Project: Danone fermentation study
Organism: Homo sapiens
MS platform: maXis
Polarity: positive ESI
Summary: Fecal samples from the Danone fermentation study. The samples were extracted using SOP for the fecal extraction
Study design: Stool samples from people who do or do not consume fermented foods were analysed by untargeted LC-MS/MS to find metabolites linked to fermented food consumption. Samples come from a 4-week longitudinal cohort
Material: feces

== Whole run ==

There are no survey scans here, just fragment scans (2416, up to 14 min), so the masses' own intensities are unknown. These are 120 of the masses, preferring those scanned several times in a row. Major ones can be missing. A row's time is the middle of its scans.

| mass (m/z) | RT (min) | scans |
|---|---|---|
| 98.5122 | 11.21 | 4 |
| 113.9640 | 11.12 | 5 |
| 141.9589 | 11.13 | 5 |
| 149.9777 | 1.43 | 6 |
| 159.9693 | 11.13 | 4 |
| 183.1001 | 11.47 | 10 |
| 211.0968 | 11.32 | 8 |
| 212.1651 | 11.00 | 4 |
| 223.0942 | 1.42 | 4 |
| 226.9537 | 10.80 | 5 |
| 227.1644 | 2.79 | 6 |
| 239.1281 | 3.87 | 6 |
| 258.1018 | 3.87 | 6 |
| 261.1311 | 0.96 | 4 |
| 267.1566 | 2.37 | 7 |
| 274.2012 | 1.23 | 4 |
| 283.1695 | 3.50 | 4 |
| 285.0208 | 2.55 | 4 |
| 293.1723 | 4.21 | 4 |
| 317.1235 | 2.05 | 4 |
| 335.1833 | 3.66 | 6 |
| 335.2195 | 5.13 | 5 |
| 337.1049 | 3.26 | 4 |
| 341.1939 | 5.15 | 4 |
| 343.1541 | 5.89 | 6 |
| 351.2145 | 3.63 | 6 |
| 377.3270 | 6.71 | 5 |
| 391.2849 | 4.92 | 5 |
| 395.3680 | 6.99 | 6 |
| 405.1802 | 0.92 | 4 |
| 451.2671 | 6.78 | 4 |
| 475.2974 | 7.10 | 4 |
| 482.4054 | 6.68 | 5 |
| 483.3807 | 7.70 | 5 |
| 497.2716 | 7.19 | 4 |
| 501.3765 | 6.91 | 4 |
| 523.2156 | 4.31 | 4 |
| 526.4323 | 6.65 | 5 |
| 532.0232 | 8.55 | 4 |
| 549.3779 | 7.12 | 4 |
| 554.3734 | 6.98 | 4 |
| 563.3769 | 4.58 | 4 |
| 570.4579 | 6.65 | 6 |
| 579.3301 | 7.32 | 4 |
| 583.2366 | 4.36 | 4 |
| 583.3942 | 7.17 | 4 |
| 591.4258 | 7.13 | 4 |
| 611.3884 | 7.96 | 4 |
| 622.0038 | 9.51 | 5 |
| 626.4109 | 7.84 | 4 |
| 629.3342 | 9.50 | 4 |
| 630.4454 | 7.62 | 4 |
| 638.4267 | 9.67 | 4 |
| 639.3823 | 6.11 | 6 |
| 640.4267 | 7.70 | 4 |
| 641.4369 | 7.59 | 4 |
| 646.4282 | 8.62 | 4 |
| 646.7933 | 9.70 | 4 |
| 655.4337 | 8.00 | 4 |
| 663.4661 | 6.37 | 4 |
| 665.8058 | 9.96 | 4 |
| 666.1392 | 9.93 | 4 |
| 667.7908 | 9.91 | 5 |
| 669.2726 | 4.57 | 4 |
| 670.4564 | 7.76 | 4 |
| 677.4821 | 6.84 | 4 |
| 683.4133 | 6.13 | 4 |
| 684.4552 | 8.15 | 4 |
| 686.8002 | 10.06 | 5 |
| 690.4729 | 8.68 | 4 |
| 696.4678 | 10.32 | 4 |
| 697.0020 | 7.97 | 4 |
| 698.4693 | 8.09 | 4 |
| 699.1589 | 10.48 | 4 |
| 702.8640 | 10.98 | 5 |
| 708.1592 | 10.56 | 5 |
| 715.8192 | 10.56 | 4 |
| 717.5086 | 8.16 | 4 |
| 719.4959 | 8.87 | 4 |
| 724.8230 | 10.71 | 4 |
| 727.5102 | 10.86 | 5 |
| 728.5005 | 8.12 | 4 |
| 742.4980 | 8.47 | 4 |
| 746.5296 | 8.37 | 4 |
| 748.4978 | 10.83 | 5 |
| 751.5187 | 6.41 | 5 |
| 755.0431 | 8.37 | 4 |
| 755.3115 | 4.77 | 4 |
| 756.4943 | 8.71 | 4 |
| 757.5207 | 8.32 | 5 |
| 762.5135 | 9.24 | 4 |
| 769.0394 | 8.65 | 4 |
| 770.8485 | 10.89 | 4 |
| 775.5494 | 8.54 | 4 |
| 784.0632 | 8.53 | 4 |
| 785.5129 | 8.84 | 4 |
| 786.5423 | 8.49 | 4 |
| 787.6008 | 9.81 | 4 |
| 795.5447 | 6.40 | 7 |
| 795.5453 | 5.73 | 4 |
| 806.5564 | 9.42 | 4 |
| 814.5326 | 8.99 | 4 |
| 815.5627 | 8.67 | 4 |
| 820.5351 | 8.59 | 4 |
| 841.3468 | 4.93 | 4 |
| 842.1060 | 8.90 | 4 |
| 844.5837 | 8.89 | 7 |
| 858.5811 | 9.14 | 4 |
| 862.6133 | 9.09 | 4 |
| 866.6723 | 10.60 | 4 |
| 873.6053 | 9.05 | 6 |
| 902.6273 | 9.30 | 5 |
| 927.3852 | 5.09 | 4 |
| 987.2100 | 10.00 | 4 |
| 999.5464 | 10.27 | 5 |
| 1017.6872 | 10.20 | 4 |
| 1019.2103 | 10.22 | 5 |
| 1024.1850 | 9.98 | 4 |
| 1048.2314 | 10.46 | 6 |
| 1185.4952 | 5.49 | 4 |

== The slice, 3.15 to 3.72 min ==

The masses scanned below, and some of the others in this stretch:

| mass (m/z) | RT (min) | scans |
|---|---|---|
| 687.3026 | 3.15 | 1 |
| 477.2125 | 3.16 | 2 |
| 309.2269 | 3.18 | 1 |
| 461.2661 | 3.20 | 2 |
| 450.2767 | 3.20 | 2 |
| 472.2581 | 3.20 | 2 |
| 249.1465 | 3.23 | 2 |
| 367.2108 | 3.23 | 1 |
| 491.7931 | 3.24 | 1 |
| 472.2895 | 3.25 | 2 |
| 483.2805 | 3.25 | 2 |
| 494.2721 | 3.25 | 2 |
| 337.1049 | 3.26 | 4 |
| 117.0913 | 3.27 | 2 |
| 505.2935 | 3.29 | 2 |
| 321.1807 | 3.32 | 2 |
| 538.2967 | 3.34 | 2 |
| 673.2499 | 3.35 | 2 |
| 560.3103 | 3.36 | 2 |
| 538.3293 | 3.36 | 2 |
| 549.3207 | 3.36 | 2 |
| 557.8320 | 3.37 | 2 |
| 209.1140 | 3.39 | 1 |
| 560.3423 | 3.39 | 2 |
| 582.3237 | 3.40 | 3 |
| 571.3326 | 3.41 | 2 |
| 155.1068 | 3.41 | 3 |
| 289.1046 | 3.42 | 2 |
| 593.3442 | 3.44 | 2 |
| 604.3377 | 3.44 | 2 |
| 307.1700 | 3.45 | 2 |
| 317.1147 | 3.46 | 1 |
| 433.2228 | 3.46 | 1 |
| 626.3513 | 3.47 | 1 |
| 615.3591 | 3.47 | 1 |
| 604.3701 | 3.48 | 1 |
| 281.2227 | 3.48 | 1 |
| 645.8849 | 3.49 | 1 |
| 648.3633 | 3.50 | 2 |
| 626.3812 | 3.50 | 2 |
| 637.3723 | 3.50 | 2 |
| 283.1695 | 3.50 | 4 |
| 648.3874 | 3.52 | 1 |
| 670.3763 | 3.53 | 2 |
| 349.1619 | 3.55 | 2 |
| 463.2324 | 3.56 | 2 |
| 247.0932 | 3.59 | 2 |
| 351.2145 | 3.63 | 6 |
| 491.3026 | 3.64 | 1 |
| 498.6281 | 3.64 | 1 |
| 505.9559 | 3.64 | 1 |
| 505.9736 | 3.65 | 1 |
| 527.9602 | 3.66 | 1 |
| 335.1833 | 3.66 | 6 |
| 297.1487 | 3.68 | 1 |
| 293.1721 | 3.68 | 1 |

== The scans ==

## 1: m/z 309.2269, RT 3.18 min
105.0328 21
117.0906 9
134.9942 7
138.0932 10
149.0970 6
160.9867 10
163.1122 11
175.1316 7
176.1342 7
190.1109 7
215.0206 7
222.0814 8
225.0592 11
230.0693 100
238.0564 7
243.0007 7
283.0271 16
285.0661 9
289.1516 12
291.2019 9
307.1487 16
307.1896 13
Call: Fragments with one fitting formula: 163.1122 C11H15O+.

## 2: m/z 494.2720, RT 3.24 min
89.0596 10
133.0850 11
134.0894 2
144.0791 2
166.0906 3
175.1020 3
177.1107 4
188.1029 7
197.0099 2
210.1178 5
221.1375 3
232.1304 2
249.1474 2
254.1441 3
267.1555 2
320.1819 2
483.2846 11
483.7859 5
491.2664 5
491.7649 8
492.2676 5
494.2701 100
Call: Best ion formula, uncertain: C24H41NNaO8+. Another ion of the same compound would help confirm this.

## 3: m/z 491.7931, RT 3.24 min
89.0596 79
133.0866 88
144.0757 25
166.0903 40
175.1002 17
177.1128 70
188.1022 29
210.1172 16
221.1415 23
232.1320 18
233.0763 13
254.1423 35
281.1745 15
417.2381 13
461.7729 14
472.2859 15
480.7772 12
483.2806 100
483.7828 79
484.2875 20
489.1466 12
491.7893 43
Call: Fragments with one fitting formula: 144.0757 C5H10N3O2+, 133.0866 C6H13O3+, 89.0596 C4H9O2+. Possible markers: 133.0866 (polyethylene glycol unit), 89.0596 (polyethylene glycol unit).

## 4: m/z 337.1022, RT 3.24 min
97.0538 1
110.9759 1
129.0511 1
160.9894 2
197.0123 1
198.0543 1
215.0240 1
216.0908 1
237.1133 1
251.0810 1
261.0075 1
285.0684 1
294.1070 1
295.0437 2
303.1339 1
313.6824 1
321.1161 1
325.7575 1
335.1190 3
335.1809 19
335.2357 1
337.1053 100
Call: Best ion formula, uncertain: C18H18NaO5+. This scan alone may not settle the call.

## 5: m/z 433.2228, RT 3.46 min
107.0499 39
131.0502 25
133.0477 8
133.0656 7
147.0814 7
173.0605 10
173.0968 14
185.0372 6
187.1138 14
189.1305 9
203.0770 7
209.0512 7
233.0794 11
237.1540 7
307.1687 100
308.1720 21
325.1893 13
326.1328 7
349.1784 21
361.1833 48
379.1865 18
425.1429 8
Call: Ion C24H33O7+, likely [M+H]+ of C24H32O7; structure open. This scan alone may not settle the call.
Candidates for C24H32O7 [M+H]+, with the chance of each: CCOC(=O)OC1(C(=O)CO)CCC2C3CCC4=CC(=O)C=CC4(C)C3C(O)CC21C 15% | CCOC(=O)OCC(=O)C1(O)CCC2C3CCC4=CC(=O)C=CC4(C)C3C(O)CC21C 4% | none of these 81%
Peaks: 349.1784 C23H25O3+ | 307.1687 C21H23O2+ | 233.0794 C13H13O4+ | 173.0968 C12H13O+ | 107.0499 C7H7O+

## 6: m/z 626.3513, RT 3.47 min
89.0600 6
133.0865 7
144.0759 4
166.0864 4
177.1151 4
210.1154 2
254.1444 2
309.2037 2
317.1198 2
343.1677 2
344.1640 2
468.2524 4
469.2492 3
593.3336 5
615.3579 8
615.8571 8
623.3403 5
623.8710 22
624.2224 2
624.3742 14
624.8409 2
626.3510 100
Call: Composition C30H53NNaO11+; not identified further. Another ion of the same compound would help confirm this.

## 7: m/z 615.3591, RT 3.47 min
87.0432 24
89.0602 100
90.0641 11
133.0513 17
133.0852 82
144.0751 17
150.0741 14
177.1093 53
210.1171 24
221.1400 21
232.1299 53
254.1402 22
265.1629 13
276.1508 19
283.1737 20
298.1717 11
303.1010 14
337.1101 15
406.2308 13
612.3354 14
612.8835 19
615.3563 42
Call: Fragments with one fitting formula: 89.0602 C4H9O2+, 87.0432 C4H7O2+. Possible markers: 89.0602 (polyethylene glycol unit).

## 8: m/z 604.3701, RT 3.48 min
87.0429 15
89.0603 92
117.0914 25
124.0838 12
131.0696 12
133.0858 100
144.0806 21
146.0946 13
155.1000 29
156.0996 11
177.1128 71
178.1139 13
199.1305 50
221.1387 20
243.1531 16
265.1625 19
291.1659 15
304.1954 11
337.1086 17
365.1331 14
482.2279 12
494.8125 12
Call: Best ion formula, uncertain: C30H54NO11+. This scan alone may not settle the call.
Peaks: 365.1331 C14H23NO10+• | 221.1387 C10H21O5+ | 177.1128 C8H17O4+ | 144.0806 C10H10N+ | 133.0858 C6H13O3+ | 131.0696 C6H11O3+ | 117.0914 C6H13O2+ | 89.0603 C4H9O2+

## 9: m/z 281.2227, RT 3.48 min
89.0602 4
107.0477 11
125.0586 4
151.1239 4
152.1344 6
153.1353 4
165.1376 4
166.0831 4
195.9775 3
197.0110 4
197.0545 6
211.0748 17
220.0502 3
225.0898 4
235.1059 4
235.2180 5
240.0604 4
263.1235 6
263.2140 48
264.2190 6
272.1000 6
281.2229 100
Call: Best ion formula, uncertain: C16H29N2O2+.

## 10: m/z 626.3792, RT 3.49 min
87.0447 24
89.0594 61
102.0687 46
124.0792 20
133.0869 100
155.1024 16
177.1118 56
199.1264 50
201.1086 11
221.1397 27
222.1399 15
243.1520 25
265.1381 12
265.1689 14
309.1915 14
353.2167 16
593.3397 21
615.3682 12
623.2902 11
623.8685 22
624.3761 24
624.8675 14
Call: Fragments with one fitting formula: 89.0594 C4H9O2+, 87.0447 C4H7O2+. Possible markers: 89.0594 (polyethylene glycol unit).

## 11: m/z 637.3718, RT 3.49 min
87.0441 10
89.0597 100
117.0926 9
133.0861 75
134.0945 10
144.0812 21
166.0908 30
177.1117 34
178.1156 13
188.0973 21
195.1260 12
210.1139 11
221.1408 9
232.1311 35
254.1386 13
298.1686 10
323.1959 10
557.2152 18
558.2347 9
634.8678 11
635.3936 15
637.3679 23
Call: Best ion formula, uncertain: C36H54NaO8+. This scan alone may not settle the call.
Peaks: 637.3679 C36H54NaO8+ (precursor) | 323.1959 C20H28NaO2+ | 87.0441 C4H7O2+

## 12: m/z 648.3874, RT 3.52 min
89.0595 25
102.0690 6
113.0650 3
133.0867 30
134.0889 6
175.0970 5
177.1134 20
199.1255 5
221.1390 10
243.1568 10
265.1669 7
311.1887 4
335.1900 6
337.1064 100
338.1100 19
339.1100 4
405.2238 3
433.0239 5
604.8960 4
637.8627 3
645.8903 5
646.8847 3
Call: Fragments with one fitting formula: 133.0867 C6H13O3+, 89.0595 C4H9O2+. Possible markers: 133.0867 (polyethylene glycol unit), 89.0595 (polyethylene glycol unit).

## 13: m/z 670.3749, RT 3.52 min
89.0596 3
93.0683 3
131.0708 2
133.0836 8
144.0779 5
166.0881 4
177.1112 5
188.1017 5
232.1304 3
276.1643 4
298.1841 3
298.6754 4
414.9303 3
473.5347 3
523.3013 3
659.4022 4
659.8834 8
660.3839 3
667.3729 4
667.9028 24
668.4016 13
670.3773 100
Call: Fragments with one fitting formula: 131.0708 C6H11O3+, 89.0596 C4H9O2+.

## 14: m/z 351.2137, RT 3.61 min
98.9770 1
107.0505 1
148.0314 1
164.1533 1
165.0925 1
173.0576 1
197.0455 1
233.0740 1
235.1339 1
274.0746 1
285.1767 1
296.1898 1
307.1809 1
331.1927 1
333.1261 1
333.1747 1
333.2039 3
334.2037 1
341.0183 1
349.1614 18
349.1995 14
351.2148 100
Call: Best ion formula, uncertain: C18H32NaO5+.

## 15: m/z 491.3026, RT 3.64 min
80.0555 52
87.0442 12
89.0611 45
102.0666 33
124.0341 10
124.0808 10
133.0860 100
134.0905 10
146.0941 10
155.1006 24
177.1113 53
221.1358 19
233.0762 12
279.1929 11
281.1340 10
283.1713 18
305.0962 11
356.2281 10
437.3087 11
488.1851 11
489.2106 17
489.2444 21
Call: Fragments with one fitting formula: 133.0860 C6H13O3+, 87.0442 C4H7O2+. Possible markers: 133.0860 (polyethylene glycol unit).

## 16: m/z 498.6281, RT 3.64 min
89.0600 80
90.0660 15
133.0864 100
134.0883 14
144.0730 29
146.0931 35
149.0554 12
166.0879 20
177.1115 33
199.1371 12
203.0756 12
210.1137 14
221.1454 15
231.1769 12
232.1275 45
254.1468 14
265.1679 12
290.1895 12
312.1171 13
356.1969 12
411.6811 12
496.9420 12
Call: Fragments with one fitting formula: 133.0864 C6H13O3+, 89.0600 C4H9O2+. Possible markers: 133.0864 (polyethylene glycol unit), 89.0600 (polyethylene glycol unit).

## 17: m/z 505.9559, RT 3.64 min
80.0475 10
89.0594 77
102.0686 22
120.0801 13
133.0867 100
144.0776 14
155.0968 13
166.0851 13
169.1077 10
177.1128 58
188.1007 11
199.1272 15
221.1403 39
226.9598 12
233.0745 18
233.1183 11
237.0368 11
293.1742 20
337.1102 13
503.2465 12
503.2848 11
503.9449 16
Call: Fragments with one fitting formula: 169.1077 C7H13N4O+, 120.0801 C8H10N+, 89.0594 C4H9O2+. Possible markers: 89.0594 (polyethylene glycol unit).

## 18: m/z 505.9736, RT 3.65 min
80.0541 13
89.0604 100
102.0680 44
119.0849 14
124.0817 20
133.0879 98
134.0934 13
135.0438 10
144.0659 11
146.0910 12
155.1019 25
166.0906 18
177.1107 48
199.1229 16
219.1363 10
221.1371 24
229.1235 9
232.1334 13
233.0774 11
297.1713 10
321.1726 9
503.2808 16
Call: Fragments with one fitting formula: 144.0659 C6H10NO3+, 119.0849 C9H11+, 89.0604 C4H9O2+. Possible markers: 89.0604 (polyethylene glycol unit).

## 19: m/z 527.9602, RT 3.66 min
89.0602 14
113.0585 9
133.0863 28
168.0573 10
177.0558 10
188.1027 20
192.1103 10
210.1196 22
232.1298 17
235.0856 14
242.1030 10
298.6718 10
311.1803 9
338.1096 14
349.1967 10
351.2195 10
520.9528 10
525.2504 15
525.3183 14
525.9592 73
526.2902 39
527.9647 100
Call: Fragments with one fitting formula: 133.0863 C6H13O3+, 89.0602 C4H9O2+. Possible markers: 133.0863 (polyethylene glycol unit), 89.0602 (polyethylene glycol unit).

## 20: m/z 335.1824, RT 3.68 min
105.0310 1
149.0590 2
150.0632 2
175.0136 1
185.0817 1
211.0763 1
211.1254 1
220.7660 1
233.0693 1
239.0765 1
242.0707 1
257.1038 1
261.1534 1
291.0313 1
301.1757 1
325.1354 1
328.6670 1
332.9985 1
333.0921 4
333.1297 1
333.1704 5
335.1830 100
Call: Best ion formula, uncertain: C17H28NaO5+. Another ion of the same compound would help confirm this.

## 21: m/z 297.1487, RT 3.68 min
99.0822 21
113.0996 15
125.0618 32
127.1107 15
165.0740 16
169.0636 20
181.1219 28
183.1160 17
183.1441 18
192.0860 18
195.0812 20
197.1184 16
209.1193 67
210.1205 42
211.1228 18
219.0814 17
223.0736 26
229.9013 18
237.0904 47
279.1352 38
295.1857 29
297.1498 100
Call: Best ion formula, uncertain: C19H21O3+.

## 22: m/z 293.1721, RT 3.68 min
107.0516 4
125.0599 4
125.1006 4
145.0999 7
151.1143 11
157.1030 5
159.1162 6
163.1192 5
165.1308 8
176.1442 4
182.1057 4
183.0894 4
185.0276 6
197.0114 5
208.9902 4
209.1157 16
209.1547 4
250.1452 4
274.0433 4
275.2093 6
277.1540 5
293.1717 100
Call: Best ion formula, uncertain: C15H26NaO4+.

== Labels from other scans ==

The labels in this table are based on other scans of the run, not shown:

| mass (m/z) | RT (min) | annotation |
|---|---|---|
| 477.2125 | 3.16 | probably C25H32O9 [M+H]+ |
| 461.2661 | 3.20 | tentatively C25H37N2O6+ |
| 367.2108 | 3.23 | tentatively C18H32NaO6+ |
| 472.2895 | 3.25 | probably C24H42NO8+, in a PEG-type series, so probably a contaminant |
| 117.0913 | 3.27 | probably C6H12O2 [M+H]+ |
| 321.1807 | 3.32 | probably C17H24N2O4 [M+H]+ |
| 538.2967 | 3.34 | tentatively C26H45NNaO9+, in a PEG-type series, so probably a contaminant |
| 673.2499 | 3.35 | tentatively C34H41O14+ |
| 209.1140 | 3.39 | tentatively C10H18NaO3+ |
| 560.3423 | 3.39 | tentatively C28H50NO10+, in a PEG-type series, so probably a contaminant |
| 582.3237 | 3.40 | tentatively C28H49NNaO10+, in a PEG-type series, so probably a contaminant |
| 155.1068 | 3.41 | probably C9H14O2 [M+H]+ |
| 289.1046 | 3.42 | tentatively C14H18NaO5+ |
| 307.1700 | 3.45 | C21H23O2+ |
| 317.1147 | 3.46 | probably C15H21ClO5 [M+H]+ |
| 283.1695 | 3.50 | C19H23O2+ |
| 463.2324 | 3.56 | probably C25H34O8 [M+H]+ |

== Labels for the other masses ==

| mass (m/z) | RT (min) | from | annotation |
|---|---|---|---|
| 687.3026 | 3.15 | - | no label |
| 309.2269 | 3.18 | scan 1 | no label |
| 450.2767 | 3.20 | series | probably a PEG-type polymer or detergent, one of a series with steps of C2H4O |
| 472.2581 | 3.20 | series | probably a PEG-type polymer or detergent, one of a series with steps of C2H4O |
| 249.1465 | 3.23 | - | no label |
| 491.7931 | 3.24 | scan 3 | no label |
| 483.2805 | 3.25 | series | probably a PEG-type polymer or detergent, one of a series with steps of C2H4O |
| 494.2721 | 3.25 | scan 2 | tentatively C24H41NNaO8+, in a PEG-type series, so probably a contaminant |
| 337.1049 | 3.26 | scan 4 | tentatively C18H18NaO5+ |
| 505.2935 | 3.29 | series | probably a PEG-type polymer or detergent, one of a series with steps of C2H4O |
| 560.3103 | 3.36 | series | probably a PEG-type polymer or detergent, one of a series with steps of C2H4O |
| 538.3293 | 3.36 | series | probably a PEG-type polymer or detergent, one of a series with steps of C2H4O |
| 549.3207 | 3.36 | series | probably a PEG-type polymer or detergent, one of a series with steps of C2H4O |
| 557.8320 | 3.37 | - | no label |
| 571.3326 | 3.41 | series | probably a PEG-type polymer or detergent, one of a series with steps of C2H4O |
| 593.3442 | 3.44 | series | probably a PEG-type polymer or detergent, one of a series with steps of C2H4O |
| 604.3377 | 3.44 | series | probably a PEG-type polymer or detergent, one of a series with steps of C2H4O |
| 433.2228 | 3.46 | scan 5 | probably C24H32O7 [M+H]+ |
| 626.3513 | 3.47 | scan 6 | probably C30H53NNaO11+, in a PEG-type series, so probably a contaminant |
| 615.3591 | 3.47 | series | probably a PEG-type polymer or detergent, one of a series with steps of C2H4O |
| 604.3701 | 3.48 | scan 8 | tentatively C30H54NO11+, in a PEG-type series, so probably a contaminant |
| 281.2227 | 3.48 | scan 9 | tentatively C16H29N2O2+ |
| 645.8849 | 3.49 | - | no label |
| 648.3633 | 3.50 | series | probably a PEG-type polymer or detergent, one of a series with steps of C2H4O |
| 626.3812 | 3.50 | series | probably a PEG-type polymer or detergent, one of a series with steps of C2H4O |
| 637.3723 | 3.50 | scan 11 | tentatively C36H54NaO8+, in a PEG-type series, so probably a contaminant |
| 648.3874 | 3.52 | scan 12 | no label |
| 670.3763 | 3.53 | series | probably a PEG-type polymer or detergent, one of a series with steps of C2H4O |
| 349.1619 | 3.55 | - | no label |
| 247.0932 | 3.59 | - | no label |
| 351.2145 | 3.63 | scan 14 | tentatively C18H32NaO5+ |
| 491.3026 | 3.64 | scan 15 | no label |
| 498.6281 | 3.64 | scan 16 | no label |
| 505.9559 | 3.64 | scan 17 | no label |
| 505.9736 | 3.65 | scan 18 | no label |
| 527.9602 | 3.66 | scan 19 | no label |
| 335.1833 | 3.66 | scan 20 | tentatively C17H28NaO5+ |
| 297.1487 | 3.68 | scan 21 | tentatively C19H21O3+ |
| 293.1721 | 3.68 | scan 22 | tentatively C15H26NaO4+ |